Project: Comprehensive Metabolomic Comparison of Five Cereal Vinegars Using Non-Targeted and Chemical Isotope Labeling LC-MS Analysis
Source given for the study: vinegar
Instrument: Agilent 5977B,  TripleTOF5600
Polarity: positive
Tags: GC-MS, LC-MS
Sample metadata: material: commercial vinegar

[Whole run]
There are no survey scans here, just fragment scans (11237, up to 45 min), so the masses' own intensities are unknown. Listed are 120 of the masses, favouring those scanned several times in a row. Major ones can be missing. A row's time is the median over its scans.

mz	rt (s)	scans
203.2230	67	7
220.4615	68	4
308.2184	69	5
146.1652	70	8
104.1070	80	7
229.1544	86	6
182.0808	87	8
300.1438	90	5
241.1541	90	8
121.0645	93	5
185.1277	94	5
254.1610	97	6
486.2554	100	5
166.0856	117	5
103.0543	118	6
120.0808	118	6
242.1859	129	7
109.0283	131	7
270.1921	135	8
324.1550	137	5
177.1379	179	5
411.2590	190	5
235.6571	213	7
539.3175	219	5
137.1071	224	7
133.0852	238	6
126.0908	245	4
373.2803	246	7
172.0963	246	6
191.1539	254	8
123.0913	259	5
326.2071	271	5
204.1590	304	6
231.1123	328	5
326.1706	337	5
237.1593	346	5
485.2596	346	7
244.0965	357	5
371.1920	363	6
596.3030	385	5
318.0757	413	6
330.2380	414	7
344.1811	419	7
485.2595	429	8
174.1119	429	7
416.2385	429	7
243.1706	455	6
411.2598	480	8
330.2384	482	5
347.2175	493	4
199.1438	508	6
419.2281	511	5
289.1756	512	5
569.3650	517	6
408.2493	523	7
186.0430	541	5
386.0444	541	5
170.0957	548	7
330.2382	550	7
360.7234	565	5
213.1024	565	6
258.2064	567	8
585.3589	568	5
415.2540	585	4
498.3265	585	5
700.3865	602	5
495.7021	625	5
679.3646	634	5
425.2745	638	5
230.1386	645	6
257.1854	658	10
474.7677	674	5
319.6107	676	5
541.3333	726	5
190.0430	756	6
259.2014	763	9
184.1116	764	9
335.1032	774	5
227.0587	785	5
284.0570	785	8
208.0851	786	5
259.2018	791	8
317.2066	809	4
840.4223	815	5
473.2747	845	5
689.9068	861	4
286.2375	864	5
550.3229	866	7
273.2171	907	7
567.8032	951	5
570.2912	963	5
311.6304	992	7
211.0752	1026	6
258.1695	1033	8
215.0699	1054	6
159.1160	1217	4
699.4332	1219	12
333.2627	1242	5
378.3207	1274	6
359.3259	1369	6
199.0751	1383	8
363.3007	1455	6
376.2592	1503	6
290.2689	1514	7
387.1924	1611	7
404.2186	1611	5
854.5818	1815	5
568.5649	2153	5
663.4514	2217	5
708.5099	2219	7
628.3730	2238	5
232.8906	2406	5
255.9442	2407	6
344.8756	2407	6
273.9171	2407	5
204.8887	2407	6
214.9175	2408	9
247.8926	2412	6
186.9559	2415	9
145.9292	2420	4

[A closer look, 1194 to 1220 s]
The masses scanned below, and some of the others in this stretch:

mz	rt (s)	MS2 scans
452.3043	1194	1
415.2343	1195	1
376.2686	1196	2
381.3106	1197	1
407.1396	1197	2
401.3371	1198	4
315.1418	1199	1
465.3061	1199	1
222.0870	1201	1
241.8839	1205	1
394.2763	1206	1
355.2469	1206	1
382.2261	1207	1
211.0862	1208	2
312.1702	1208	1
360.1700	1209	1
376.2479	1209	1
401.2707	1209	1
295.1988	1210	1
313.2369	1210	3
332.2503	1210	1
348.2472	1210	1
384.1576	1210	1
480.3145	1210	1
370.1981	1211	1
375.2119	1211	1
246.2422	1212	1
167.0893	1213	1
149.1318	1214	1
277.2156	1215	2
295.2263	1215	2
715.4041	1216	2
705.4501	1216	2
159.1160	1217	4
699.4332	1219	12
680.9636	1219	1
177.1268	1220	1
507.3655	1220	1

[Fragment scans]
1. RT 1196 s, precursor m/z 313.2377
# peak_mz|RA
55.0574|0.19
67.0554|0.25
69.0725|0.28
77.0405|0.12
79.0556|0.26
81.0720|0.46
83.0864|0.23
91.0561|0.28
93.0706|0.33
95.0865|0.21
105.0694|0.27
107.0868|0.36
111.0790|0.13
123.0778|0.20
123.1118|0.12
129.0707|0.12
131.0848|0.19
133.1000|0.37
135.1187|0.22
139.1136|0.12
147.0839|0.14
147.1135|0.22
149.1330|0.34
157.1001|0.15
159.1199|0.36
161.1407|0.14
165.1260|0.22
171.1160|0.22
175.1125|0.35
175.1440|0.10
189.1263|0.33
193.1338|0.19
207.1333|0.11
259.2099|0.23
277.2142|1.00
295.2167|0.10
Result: Tentative composition C18H33O4+. This ion alone may not settle the call.

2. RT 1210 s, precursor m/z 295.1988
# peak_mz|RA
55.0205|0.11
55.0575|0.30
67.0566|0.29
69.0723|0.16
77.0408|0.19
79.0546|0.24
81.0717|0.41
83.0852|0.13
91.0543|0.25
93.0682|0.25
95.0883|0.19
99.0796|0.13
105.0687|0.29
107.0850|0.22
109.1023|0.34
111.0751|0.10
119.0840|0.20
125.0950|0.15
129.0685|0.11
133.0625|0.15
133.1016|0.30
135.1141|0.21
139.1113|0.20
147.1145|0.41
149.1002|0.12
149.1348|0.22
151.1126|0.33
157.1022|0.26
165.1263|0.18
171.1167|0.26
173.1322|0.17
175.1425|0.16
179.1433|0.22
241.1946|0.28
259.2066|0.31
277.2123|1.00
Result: Small ions: 109.1023 C8H13+, 91.0543 C7H7+, 83.0852 C6H11+, 79.0546 C6H7+. No formula scored well. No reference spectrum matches.

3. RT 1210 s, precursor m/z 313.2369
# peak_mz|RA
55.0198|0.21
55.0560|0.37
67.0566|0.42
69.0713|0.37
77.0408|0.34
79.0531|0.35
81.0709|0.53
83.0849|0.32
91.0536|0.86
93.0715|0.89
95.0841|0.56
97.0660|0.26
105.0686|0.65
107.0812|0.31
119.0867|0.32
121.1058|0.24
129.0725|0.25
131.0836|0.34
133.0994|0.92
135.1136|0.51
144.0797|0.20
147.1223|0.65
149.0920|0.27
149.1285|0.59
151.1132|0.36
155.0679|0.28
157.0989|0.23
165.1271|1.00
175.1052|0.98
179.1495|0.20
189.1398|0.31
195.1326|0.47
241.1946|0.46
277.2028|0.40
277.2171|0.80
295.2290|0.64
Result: Composition C18H33O4+; not identified further. A better scan would help confirm this. Much of the strong signal is not assigned to this ion.

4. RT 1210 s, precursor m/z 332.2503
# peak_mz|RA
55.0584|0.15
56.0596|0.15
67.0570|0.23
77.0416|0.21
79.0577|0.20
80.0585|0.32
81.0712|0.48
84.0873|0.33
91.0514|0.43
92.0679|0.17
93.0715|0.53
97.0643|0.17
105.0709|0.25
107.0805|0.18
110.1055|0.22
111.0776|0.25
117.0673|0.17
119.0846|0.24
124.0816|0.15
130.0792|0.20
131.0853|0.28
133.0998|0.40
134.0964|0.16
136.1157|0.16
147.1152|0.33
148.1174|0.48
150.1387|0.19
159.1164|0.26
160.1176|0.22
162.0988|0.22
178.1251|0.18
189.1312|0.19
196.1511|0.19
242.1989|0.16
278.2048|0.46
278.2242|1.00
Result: Small ions: 131.0853 C10H11+, 105.0709 C8H9+. No formula scored well. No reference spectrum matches.

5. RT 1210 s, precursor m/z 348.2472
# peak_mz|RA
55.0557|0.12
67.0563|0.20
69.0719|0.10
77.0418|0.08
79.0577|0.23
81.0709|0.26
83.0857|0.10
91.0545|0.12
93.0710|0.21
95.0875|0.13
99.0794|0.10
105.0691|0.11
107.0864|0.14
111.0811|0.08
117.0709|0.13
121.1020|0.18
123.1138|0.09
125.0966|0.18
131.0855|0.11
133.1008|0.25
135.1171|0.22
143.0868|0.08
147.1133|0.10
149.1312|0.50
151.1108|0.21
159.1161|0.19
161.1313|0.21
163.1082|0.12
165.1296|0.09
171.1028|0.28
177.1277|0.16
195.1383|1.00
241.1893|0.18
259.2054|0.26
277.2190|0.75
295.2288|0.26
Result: Small ions: 143.0868 C11H11+, 135.1171 C10H15+, 133.1008 C10H13+, 131.0855 C10H11+, 121.1020 C9H13+, 117.0709 C9H9+, 111.0811 C7H11O+, 107.0864 C8H11+, 93.0710 C7H9+, 91.0545 C7H7+, 83.0857 C6H11+, 81.0709 C6H9+. No formula scored well. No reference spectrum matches.

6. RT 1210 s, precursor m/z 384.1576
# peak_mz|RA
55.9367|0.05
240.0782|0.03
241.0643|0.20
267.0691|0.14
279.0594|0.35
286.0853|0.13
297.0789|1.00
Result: No formula scored well. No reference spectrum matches.

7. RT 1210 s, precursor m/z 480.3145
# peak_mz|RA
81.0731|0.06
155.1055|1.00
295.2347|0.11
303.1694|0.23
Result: Composition C23H46NO9+; not identified further. A better scan would help confirm this.

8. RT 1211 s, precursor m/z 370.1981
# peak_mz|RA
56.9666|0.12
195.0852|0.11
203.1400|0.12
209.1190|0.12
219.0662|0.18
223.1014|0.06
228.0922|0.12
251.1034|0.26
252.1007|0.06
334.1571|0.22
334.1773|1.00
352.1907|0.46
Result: Losses from the precursor: H2O to 352.1907, 2 H2O to 334.1773. Ranked ion formulas (unconfirmed): C20H29NNaO4+, score 0.23. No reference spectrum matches.

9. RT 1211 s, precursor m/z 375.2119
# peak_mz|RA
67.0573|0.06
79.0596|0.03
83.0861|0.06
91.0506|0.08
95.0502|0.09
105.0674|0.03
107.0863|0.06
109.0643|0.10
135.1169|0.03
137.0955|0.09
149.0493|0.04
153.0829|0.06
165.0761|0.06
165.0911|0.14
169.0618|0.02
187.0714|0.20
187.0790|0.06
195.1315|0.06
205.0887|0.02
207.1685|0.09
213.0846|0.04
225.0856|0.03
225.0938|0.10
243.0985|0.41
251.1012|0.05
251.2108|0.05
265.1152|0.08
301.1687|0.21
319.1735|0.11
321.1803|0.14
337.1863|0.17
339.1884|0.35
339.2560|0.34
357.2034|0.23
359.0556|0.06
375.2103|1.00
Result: Losses from the precursor: H2O to 357.2034, 3 H2O to 321.1803. Small ions: 135.1169 C10H15+, 107.0863 C8H11+, 95.0502 C6H7O+, 83.0861 C6H11+. No formula scored well. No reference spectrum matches.

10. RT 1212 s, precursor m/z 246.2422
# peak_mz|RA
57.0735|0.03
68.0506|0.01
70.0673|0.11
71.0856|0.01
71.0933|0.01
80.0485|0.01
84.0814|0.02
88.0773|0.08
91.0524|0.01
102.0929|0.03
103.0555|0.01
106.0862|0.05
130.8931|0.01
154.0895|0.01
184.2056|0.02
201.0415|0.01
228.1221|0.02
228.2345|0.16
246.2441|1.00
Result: Composition C14H32NO2+; not identified further. A better scan would help confirm this.

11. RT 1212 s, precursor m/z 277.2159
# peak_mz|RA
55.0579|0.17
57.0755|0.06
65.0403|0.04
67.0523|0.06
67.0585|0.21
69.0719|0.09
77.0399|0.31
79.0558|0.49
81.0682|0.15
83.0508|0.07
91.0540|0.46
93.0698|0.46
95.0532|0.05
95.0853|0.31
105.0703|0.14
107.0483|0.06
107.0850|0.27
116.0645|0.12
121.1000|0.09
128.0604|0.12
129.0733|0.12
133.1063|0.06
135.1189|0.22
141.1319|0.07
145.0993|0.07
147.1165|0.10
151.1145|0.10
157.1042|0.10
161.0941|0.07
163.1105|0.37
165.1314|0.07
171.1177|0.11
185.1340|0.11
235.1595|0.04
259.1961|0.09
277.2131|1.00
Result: Small ions: 147.1165 C11H15+, 105.0703 C8H9+, 95.0853 C7H11+, 93.0698 C7H9+, 91.0540 C7H7+. No formula scored well. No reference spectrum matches.

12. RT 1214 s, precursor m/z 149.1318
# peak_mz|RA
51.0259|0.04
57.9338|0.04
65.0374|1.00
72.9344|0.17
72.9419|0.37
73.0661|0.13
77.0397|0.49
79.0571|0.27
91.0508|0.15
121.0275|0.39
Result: Tentative composition C11H17+. The call may need more than this one scan.

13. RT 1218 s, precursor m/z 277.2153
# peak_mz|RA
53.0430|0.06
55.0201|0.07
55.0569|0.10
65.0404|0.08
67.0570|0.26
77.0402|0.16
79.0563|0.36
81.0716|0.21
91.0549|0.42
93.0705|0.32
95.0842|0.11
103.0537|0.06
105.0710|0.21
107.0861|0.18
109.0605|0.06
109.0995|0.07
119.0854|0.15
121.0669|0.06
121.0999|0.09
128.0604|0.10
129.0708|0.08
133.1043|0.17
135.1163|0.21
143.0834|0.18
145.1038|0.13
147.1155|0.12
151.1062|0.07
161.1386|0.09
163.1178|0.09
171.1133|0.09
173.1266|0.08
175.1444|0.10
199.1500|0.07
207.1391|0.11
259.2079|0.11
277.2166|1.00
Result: Composition C18H29O2+; not identified further. A better scan would help confirm this.

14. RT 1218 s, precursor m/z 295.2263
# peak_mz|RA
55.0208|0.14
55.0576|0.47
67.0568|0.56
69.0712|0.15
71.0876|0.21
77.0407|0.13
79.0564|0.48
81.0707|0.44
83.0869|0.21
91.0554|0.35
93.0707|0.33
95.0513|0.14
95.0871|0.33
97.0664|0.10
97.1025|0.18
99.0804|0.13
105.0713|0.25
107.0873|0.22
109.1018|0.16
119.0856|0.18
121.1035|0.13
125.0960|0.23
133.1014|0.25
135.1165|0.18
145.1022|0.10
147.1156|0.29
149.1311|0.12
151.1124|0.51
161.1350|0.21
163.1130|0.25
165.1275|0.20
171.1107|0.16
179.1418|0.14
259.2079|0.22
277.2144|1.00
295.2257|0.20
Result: Composition C18H31O3+; not identified further. A better scan would help confirm this.

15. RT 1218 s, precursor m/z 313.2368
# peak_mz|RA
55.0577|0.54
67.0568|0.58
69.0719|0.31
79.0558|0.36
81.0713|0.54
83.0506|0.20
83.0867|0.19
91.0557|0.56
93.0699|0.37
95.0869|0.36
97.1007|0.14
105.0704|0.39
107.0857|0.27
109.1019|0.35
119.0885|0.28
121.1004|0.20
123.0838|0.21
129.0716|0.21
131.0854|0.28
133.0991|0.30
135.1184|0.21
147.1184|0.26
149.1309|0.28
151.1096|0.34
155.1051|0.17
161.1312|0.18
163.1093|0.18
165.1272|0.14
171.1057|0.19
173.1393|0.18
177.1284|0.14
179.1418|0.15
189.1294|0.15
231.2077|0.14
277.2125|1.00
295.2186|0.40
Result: Composition C18H33O4+; not identified further. A better scan would help confirm this. Much of the strong signal is not assigned to this ion.

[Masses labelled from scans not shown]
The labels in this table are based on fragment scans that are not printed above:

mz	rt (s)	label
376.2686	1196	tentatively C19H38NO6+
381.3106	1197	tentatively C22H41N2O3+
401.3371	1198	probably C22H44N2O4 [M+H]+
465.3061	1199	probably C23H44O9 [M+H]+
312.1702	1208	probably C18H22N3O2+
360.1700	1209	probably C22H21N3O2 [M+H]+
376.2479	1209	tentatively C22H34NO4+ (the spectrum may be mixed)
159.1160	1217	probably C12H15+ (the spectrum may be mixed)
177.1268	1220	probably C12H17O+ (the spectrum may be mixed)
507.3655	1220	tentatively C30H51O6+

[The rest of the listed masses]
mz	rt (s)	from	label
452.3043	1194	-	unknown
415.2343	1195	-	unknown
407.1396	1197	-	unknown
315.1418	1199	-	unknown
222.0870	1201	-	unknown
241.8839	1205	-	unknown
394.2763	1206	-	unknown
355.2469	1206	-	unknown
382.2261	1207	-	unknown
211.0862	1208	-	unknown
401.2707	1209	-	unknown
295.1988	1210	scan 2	unknown
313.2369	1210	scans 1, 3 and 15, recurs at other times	tentatively C18H33O4+ (perhaps background, or a peak's tail)
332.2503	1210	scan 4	unknown
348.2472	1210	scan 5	unknown
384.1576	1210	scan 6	unknown
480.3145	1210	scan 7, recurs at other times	probably C23H46NO9+ (perhaps background, or a peak's tail)
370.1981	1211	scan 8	unknown
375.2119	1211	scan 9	unknown
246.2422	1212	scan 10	probably C14H32NO2+
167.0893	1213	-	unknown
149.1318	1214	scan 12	tentatively C11H17+
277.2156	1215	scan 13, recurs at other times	probably C18H29O2+ (perhaps background, or a peak's tail)
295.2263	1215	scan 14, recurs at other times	probably C18H31O3+ (perhaps background, or a peak's tail)
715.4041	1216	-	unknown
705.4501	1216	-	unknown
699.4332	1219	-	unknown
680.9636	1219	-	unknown